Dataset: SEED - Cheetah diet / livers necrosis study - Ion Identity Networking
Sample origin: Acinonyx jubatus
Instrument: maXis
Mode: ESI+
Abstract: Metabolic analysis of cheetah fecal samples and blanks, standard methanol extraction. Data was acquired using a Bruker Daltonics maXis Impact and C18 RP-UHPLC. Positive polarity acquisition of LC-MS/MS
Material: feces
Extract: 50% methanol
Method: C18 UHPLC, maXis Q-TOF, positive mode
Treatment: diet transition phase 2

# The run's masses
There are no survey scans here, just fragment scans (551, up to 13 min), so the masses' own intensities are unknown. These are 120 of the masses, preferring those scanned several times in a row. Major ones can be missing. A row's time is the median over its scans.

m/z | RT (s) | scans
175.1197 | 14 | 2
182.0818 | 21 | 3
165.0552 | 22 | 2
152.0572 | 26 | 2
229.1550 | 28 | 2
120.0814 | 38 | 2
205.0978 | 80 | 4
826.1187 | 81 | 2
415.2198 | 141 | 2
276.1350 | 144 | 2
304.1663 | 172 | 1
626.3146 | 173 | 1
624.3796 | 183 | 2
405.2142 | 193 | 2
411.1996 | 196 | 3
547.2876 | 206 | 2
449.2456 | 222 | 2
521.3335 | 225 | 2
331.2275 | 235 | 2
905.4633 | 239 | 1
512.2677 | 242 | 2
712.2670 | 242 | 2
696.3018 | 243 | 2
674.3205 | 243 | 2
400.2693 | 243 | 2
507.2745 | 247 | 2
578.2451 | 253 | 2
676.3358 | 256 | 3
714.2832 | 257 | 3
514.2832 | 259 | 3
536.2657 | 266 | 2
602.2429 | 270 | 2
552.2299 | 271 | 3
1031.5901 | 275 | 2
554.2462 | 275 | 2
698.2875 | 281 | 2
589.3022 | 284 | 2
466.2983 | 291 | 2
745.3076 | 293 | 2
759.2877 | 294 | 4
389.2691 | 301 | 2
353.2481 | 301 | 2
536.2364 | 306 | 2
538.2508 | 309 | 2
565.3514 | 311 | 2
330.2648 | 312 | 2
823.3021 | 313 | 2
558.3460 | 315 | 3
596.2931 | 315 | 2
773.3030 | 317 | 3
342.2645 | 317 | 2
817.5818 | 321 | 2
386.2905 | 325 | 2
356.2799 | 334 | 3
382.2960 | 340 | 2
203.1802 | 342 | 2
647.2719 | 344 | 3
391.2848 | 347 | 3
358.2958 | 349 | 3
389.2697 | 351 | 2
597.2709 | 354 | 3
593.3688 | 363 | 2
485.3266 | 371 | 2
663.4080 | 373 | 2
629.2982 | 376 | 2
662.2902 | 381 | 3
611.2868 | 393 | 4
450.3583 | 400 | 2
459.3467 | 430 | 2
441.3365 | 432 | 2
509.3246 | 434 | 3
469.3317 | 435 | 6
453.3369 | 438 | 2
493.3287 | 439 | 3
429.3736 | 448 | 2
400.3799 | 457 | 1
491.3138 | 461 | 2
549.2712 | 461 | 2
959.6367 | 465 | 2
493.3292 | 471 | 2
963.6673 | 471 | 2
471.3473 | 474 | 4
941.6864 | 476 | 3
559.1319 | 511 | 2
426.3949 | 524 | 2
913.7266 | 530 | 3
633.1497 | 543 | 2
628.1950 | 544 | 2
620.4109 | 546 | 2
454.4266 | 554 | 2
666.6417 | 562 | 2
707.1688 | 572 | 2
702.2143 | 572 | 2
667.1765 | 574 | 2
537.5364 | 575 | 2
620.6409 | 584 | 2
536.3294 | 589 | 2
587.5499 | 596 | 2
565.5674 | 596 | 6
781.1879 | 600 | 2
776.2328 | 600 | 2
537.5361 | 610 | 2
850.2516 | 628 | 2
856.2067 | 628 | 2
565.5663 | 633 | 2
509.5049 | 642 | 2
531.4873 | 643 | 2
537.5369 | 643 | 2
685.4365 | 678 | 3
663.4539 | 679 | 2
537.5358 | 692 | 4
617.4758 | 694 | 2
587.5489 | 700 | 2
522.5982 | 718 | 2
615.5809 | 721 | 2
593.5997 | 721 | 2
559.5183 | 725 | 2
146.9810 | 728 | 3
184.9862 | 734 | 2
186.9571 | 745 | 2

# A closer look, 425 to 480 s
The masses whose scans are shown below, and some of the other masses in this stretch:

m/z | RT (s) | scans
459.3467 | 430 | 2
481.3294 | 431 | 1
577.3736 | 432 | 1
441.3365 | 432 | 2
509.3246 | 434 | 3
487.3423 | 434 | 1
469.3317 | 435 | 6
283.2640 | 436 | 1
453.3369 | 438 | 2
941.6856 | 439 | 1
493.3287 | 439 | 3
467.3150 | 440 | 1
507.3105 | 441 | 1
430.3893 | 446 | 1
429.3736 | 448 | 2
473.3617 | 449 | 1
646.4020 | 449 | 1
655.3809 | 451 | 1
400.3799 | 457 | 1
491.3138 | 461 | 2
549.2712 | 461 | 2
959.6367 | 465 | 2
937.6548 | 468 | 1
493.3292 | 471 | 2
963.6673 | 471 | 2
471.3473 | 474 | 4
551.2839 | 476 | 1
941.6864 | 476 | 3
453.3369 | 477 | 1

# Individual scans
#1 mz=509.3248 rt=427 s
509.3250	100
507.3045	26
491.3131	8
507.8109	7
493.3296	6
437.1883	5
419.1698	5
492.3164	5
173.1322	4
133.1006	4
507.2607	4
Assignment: Tentative composition C30H46NaO5+.

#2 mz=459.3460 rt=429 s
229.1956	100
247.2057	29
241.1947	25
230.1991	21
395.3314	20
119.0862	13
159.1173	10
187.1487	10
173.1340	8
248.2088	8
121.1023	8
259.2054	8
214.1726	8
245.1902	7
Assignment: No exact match. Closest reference: Trametenolic acid, CC(C)=CCCC(C(=O)O)C1CCC2(C)C3=C(CCC12C)C1(C)CCC(O)C(C)(C)C1CC3 ([M+H]+ 457.3676), shifted by +1.9793 (+O -CH2). 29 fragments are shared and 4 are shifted. Ion C29H47O4+, neutral C29H46O4. The link is tentative.
Fragment ions: 119.0862 C9H11+; 121.1023 C9H13+; 159.1173 C12H15+; 173.1340 C13H17+; 187.1487 C14H19+; 229.1956 C17H25+; 241.1947 C18H25+; 245.1902 C17H25O+; 247.2057 C17H27O+; 259.2054 C18H27O+; 395.3314 C28H43O+ (CH2O2 + H2O lost)

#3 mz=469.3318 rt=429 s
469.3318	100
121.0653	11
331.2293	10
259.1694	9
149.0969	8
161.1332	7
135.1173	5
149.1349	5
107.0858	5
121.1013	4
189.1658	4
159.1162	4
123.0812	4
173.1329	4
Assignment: Tentatively 3-oxoglycyrrhetinic acid, CC1(C(=O)O)CCC2(C)CCC3(C)C(=CC(=O)C4C5(C)CCC(=O)C(C)(C)C5CCC43C)C2C1 (C30H44O4, [M+H]+).
Ranked candidates for C30H44O4 [M+H]+: 3-oxoglycyrrhetinic acid, CC1(C(=O)O)CCC2(C)CCC3(C)C(=CC(=O)C4C5(C)CCC(=O)C(C)(C)C5CCC43C)C2C1 58%; Glabrolide, CC12CC(OC1=O)C1(C)CCC3(C)C(=CC(=O)C4C5(C)CCC(O)C(C)(C)C5CCC43C)C1C2 7%; other 35%
Fragment ions: 107.0858 C8H11+; 121.0653 C8H9O+; 121.1013 C9H13+; 123.0812 C8H11O+; 135.1173 C10H15+; 149.0969 C10H13O+; 161.1332 C12H17+; 173.1329 C13H17+; 259.1694 C17H23O2+; 331.2293 C21H31O3+ (C9H14O lost); 469.3318 C30H45O4+ precursor

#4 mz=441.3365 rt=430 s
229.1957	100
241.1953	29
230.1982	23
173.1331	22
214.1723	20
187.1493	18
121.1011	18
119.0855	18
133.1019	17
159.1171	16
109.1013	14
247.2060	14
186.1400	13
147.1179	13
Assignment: Elutes with scan 2, and together they fit one molecule, C29H46O4, as [M+H]+ there and [M+H-H2O]+ here. The ion is then C29H45O3+.
Fragment ions: 109.1013 C8H13+; 119.0855 C9H11+; 121.1011 C9H13+; 133.1019 C10H13+; 147.1179 C11H15+; 159.1171 C12H15+; 173.1331 C13H17+; 186.1400 C14H18+•; 187.1493 C14H19+; 214.1723 C16H22+•; 229.1957 C17H25+; 241.1953 C18H25+; 247.2060 C17H27O+ (C12H18O2 lost)

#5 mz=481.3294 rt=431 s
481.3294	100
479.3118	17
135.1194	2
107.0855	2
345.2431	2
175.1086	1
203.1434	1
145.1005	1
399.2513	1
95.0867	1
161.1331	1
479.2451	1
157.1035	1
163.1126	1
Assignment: Elutes with scan 2, and together they fit one molecule, C29H46O4, as [M+H]+ there and [M+Na]+ here. The ion is then C29H46NaO4+.

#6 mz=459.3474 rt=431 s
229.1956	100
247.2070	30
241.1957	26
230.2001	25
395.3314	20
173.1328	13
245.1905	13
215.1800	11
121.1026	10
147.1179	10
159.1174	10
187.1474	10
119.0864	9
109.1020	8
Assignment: Likely formula C29H46O4 ([M+H]+, ion C29H47O4+).
Fragment ions: 109.1020 C8H13+; 119.0864 C9H11+; 121.1026 C9H13+; 147.1179 C11H15+; 159.1174 C12H15+; 173.1328 C13H17+; 215.1800 C16H23+; 229.1956 C17H25+; 241.1957 C18H25+; 245.1905 C17H25O+; 247.2070 C17H27O+; 395.3314 C28H43O+ (CH2O2 + H2O lost)

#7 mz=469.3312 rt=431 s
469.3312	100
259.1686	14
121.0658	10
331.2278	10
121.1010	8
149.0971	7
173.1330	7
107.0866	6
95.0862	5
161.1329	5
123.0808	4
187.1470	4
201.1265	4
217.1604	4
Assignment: Likely formula C30H44O4 ([M+H]+, ion C30H45O4+).
Fragment ions: 95.0862 C7H11+; 107.0866 C8H11+; 121.0658 C8H9O+; 121.1010 C9H13+; 123.0808 C8H11O+; 149.0971 C10H13O+; 161.1329 C12H17+; 173.1330 C13H17+; 217.1604 C15H21O+; 331.2278 C21H31O3+ (C9H14O lost); 469.3312 C30H45O4+ precursor

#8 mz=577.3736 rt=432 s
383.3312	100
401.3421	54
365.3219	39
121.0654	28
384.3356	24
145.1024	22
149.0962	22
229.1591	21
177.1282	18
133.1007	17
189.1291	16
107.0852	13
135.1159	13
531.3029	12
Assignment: Tentative composition C33H53O8+. This spectrum alone may not be enough to confirm it.
Fragment ions: 107.0852 C8H11+; 121.0654 C8H9O+; 133.1007 C10H13+; 145.1024 C11H13+; 149.0962 C10H13O+; 177.1282 C12H17O+; 189.1291 C13H17O+; 229.1591 C16H21O+; 365.3219 C27H41+; 383.3312 C27H43O+ (C6H10O7 lost); 401.3421 C27H45O2+ (C6H8O6 lost)

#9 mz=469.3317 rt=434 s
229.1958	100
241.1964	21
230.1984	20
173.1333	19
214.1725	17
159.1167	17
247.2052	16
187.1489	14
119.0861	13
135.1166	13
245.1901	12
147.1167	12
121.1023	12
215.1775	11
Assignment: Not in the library, but it fragments like 3-Oxolanosta-8,24-diene-21,26-dioic acid (CC(=CCCC(C(=O)O)C1CCC2(C)C3=C(CCC12C)C1(C)CCC(=O)C(C)(C)C1CC3)C(=O)O) offset by -15.9949 = -O. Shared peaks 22, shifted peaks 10. That gives C30H44O4 ([M+H]+). Treat the relationship as a lead only.
Fragment ions: 119.0861 C9H11+; 121.1023 C9H13+; 135.1166 C10H15+; 147.1167 C11H15+; 159.1167 C12H15+; 173.1333 C13H17+; 187.1489 C14H19+; 229.1958 C17H25+; 241.1964 C18H25+; 245.1901 C17H25O+

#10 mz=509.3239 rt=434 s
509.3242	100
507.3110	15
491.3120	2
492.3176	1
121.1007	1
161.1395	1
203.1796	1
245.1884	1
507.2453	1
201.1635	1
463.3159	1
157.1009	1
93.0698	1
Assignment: Composition C30H46NaO5+; not identified further. This ion alone may not settle the call.

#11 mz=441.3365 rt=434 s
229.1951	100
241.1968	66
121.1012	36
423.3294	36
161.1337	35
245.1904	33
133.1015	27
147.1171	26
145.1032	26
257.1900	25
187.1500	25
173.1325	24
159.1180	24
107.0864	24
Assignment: Comes out with scan 2, and the two masses fit one molecule, C29H46O4, as [M+H]+ there and [M+H-H2O]+ here. That would make the ion C29H45O3+.
Fragment ions: 107.0864 C8H11+; 121.1012 C9H13+; 133.1015 C10H13+; 147.1171 C11H15+; 159.1180 C12H15+; 161.1337 C12H17+; 173.1325 C13H17+; 229.1951 C17H25+; 241.1968 C18H25+; 423.3294 C29H43O2+ (H2O lost)

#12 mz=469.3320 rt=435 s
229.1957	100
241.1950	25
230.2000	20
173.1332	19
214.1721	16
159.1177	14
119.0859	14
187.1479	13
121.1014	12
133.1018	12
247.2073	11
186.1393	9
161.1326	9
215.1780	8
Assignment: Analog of 3-Oxolanosta-8,24-diene-21,26-dioic acid (CC(=CCCC(C(=O)O)C1CCC2(C)C3=C(CCC12C)C1(C)CCC(=O)C(C)(C)C1CC3)C(=O)O); mass difference -15.9949, -O. (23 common, 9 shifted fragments) Ion C30H45O4+, neutral C30H44O4. The link is tentative.
Fragment ions: 119.0859 C9H11+; 121.1014 C9H13+; 133.1018 C10H13+; 159.1177 C12H15+; 161.1326 C12H17+; 173.1332 C13H17+; 187.1479 C14H19+; 229.1957 C17H25+; 241.1950 C18H25+

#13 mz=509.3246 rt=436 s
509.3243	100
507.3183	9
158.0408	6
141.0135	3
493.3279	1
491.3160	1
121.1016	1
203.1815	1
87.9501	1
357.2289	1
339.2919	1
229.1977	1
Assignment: Composition C30H46NaO5+; not identified further. This ion alone may not settle the call.

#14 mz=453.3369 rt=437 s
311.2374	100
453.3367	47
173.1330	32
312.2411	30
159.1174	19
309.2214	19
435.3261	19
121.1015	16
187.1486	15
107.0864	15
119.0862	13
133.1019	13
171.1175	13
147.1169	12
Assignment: Composition C30H45O3+; not identified further.
Fragment ions: 107.0864 C8H11+; 119.0862 C9H11+; 121.1015 C9H13+; 133.1019 C10H13+; 147.1169 C11H15+; 159.1174 C12H15+; 171.1175 C13H15+; 173.1330 C13H17+; 187.1486 C14H19+; 309.2214 C22H29O+ (C8H16O2 lost); 311.2374 C22H31O+ (C8H14O2 lost); 435.3261 C30H43O2+ (H2O lost); 453.3367 C30H45O3+ precursor

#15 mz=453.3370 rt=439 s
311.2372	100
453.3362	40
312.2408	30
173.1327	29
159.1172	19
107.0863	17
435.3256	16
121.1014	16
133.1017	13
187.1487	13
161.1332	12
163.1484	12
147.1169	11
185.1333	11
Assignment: Composition C30H45O3+; not identified further.
Fragment ions: 107.0863 C8H11+; 121.1014 C9H13+; 133.1017 C10H13+; 147.1169 C11H15+; 159.1172 C12H15+; 161.1332 C12H17+; 163.1484 C12H19+; 173.1327 C13H17+; 185.1333 C14H17+; 187.1487 C14H19+; 311.2372 C22H31O+ (C8H14O2 lost); 435.3256 C30H43O2+ (H2O lost); 453.3362 C30H45O3+ precursor

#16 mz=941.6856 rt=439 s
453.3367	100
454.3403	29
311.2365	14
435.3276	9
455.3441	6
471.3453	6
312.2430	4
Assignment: Composition C60H93O8+; not identified further.
Fragment ions: 311.2365 C22H31O+; 435.3276 C30H43O2+; 453.3367 C30H45O3+

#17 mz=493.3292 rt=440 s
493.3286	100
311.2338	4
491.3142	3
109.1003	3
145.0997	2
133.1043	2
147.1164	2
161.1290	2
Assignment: Tentative composition C30H46NaO4+. A better scan would help confirm this.

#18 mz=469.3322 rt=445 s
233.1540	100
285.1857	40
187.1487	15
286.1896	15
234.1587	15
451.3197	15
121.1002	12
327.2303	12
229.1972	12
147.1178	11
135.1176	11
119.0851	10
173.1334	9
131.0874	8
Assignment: Composition C30H45O4+; not identified further.
Ranked candidates for C30H44O4 [M+H]+: 3-oxoglycyrrhetinic acid, CC1(C(=O)O)CCC2(C)CCC3(C)C(=CC(=O)C4C5(C)CCC(=O)C(C)(C)C5CCC43C)C2C1 14%; Ganoderic acid dm, CC(=CCCC(C)C1CCC2(C)C3=C(CCC12C)C1(C)CCC(=O)C(C)(C)C1CC3=O)C(=O)O 10%; 16-deoxyporicoic acid b, C=C(C)C1CC=C2C(=CCC3(C)C(C(CCC=C(C)C)C(=O)O)CCC23C)C1(C)CCC(=O)O 3%; other 73%
Fragment ions: 119.0851 C9H11+; 135.1176 C10H15+; 147.1178 C11H15+; 173.1334 C13H17+; 187.1487 C14H19+; 229.1972 C17H25+; 233.1540 C15H21O2+; 285.1857 C19H25O2+ (C11H20O2 lost)

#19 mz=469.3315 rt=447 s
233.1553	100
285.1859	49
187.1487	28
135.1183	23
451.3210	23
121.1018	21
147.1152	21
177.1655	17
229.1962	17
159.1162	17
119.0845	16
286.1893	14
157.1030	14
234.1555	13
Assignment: Composition C30H45O4+; not identified further. A better scan would help confirm this.
Fragment ions: 121.1018 C9H13+; 135.1183 C10H15+; 187.1487 C14H19+; 229.1962 C17H25+; 233.1553 C15H21O2+; 285.1859 C19H25O2+ (C11H20O2 lost); 451.3210 C30H43O3+ (H2O lost)

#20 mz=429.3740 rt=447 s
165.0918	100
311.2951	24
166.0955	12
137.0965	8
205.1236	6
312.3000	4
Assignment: Likely formula C29H48O2 ([M+H]+, ion C29H49O2+).
Ranked candidates for C29H48O2 [M+H]+: Cc1c(C)c2c(c(C)c1O)CCC(C)(C=CCC(C)CCCC(C)CCCC(C)C)O2 19%; Cc1c(C)c2c(c(C)c1O)CCC(C)(CCCC(C)CCCC(C)CCC1CC1C)O2 5%; C=C(C)C(CCC(C)CCCC(C)C)CCC1(C)CCc2c(C)c(O)c(C)c(C)c2O1 4%; CCCCCCCCCCCCCC=CCC1(C)CCc2c(C)c(O)c(C)c(C)c2O1 3%; other 69%
Fragment ions: 137.0965 C9H13O+; 165.0918 C10H13O2+; 205.1236 C13H17O2+; 311.2951 C20H39O2+ (C9H10 lost)

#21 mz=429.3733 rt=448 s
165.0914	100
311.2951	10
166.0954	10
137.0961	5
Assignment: Composition C29H49O2+; not identified further.
Fragment ions: 137.0961 C9H13O+; 165.0914 C10H13O2+; 311.2951 C20H39O2+ (C9H10 lost)

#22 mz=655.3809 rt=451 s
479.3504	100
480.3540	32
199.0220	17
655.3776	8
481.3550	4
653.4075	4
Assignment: Likely formula C36H56O9 ([M+Na]+, ion C36H56NaO9+).
Fragment ions: 199.0220 C6H8NaO6+; 479.3504 C30H48NaO3+ (C6H8O6 lost); 655.3776 C36H56NaO9+ precursor

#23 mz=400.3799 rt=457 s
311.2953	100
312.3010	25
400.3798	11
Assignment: Composition C24H50NO3+; not identified further.
Fragment ions: 311.2953 C20H39O2+ (C4H11NO lost); 400.3798 C24H50NO3+ precursor

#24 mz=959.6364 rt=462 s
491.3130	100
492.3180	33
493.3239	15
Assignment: Tentative composition C60H88NaO8+.
Fragment ions: 491.3130 C30H44NaO4+

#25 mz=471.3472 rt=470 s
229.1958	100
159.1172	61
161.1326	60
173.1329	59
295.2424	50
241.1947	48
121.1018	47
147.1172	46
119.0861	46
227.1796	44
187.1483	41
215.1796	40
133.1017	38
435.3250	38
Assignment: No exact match. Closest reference: Trametenolic acid, CC(C)=CCCC(C(=O)O)C1CCC2(C)C3=C(CCC12C)C1(C)CCC(O)C(C)(C)C1CC3 ([M+H]+ 457.3676), shifted by +13.9793 (+O -H2). (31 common, 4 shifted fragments) Ion C30H47O4+, neutral C30H46O4. The formula is firmer than the structure.
Fragment ions: 119.0861 C9H11+; 121.1018 C9H13+; 133.1017 C10H13+; 147.1172 C11H15+; 159.1172 C12H15+; 161.1326 C12H17+; 173.1329 C13H17+; 187.1483 C14H19+; 215.1796 C16H23+; 227.1796 C17H23+; 229.1958 C17H25+; 241.1947 C18H25+; 295.2424 C22H31+ (C8H16O4 lost); 435.3250 C30H43O2+ (2 H2O lost)

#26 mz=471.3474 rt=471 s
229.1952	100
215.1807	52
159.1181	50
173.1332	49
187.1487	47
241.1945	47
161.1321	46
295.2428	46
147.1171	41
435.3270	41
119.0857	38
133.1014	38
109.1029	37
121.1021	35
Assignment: Likely formula C30H46O4 ([M+H]+, ion C30H47O4+).
Fragment ions: 119.0857 C9H11+; 121.1021 C9H13+; 133.1014 C10H13+; 147.1171 C11H15+; 159.1181 C12H15+; 161.1321 C12H17+; 173.1332 C13H17+; 187.1487 C14H19+; 215.1807 C16H23+; 229.1952 C17H25+; 295.2428 C22H31+ (C8H16O4 lost); 435.3270 C30H43O2+ (2 H2O lost)

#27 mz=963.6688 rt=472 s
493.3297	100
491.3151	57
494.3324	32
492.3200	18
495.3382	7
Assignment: Elutes with scan 25, and together they fit one molecule, C30H46O4, as [M+H]+ there and [2M+Na]+ here. So this ion is probably C60H92NaO8+.
Fragment ions: 493.3297 C30H46NaO4+

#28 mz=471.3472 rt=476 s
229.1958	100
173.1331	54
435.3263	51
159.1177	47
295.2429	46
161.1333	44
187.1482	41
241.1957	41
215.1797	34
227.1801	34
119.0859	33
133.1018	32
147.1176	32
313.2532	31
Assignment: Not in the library, but it fragments like Trametenolic acid (CC(C)=CCCC(C(=O)O)C1CCC2(C)C3=C(CCC12C)C1(C)CCC(O)C(C)(C)C1CC3) offset by +13.9793 = +O -H2. 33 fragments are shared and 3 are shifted. Likely C30H46O4, observed as [M+H]+. Most simply CH2 oxidized to a carbonyl, position undetermined. The formula is firmer than the structure.
Fragment ions: 119.0859 C9H11+; 133.1018 C10H13+; 147.1176 C11H15+; 159.1177 C12H15+; 161.1333 C12H17+; 173.1331 C13H17+; 187.1482 C14H19+; 215.1797 C16H23+; 227.1801 C17H23+; 229.1958 C17H25+; 241.1957 C18H25+; 295.2429 C22H31+ (C8H16O4 lost); 313.2532 C22H33O+ (C8H14O3 lost); 435.3263 C30H43O2+ (2 H2O lost)

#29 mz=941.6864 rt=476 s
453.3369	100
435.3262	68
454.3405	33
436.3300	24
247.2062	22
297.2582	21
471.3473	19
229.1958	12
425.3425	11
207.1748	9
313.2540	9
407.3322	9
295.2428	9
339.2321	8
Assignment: Tentative composition C60H93O8+.
Fragment ions: 207.1748 C14H23O+; 229.1958 C17H25+; 247.2062 C17H27O+; 295.2428 C22H31+; 297.2582 C22H33+; 313.2540 C22H33O+; 339.2321 C23H31O2+; 407.3322 C29H43O+; 425.3425 C29H45O2+; 435.3262 C30H43O2+; 453.3369 C30H45O3+; 471.3473 C30H47O4+

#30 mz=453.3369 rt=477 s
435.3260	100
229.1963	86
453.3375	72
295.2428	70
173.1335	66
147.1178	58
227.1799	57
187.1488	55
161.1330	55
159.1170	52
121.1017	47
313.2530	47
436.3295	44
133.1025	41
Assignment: Comes out with scan 25, and the two masses fit one molecule, C30H46O4, as [M+H]+ there and [M+H-H2O]+ here. So this ion is probably C30H45O3+.
Fragment ions: 121.1017 C9H13+; 133.1025 C10H13+; 147.1178 C11H15+; 159.1170 C12H15+; 161.1330 C12H17+; 173.1335 C13H17+; 187.1488 C14H19+; 227.1799 C17H23+; 229.1963 C17H25+; 295.2428 C22H31+ (C8H14O3 lost); 313.2530 C22H33O+ (C8H12O2 lost); 435.3260 C30H43O2+ (H2O lost); 453.3375 C30H45O3+ precursor

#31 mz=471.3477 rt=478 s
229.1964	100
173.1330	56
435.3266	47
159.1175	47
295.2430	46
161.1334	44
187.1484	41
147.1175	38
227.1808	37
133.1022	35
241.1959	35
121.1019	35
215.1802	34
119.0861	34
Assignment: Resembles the [M+H]+ spectrum of Trametenolic acid (CC(C)=CCCC(C(=O)O)C1CCC2(C)C3=C(CCC12C)C1(C)CCC(O)C(C)(C)C1CC3, m/z 457.3676); the precursor differs by +O -H2. (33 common, 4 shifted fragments) So [M+H]+ of C30H46O4. Suggests CH2 oxidized to a carbonyl. The link is tentative.
Fragment ions: 119.0861 C9H11+; 121.1019 C9H13+; 133.1022 C10H13+; 147.1175 C11H15+; 159.1175 C12H15+; 161.1334 C12H17+; 173.1330 C13H17+; 187.1484 C14H19+; 215.1802 C16H23+; 227.1808 C17H23+; 229.1964 C17H25+; 241.1959 C18H25+; 295.2430 C22H31+ (C8H16O4 lost); 435.3266 C30H43O2+ (2 H2O lost)

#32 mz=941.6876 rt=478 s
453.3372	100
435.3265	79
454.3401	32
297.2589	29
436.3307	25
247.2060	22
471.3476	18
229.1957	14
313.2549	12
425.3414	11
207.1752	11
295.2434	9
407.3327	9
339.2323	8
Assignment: Tentative composition C60H93O8+.
Fragment ions: 207.1752 C14H23O+; 229.1957 C17H25+; 247.2060 C17H27O+; 295.2434 C22H31+; 297.2589 C22H33+; 313.2549 C22H33O+; 339.2323 C23H31O2+; 407.3327 C29H43O+; 425.3414 C29H45O2+; 435.3265 C30H43O2+; 453.3372 C30H45O3+; 471.3476 C30H47O4+

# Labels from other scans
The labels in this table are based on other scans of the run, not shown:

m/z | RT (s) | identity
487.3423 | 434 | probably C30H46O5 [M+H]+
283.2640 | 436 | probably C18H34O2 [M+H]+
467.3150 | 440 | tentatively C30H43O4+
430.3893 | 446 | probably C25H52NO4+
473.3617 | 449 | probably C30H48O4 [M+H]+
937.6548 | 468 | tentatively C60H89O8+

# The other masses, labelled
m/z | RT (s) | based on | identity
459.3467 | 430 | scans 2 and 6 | probably C29H46O4 [M+H]+
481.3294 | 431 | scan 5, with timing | probably [M+Na]+ of the molecule that gives 459.3467 (C29H46O4)
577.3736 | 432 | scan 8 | tentatively C33H53O8+
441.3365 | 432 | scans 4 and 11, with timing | probably [M+H-H2O]+ of the molecule that gives 459.3467 (C29H46O4)
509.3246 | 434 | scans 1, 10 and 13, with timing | probably [M+Na]+ of the molecule that gives 487.3423 (C30H46O5)
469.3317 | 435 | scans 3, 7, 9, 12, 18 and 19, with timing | tentatively 3-oxoglycyrrhetinic acid, C30H44O4 [M+H]+, though it may just be [M+H-H2O]+ of the molecule that gives 487.3423 (C30H46O5)
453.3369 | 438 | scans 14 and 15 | C30H45O3+
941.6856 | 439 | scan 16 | C60H93O8+
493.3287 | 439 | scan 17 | tentatively C30H46NaO4+
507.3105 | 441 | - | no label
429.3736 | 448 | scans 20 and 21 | probably C29H48O2 [M+H]+
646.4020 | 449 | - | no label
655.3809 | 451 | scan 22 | probably C36H56O9 [M+Na]+
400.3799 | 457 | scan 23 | C24H50NO3+
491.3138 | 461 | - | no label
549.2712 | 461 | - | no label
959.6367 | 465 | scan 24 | tentatively C60H88NaO8+
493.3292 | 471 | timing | probably [M+Na]+ of the molecule that gives 471.3473 (C30H46O4)
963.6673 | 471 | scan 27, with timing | probably [2M+Na]+ of the molecule that gives 471.3473 (C30H46O4)
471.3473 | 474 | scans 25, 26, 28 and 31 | probably C30H46O4 [M+H]+
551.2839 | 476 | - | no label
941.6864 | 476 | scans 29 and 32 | tentatively C60H93O8+
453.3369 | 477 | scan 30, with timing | probably [M+H-H2O]+ of the molecule that gives 471.3473 (C30H46O4)

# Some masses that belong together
- At 430 s, 3 masses probably come from one molecule, C29H46O4: 459.3467 [M+H]+, 481.3294 [M+Na]+ and 441.3365 [M+H-H2O]+.
- At 434 s, 2 masses probably come from one molecule, C30H46O5: 487.3423 [M+H]+ and 509.3246 [M+Na]+.
- At 474 s, 4 masses probably come from one molecule, C30H46O4: 471.3473 [M+H]+, 493.3292 [M+Na]+, 453.3369 [M+H-H2O]+ and 963.6673 [2M+Na]+.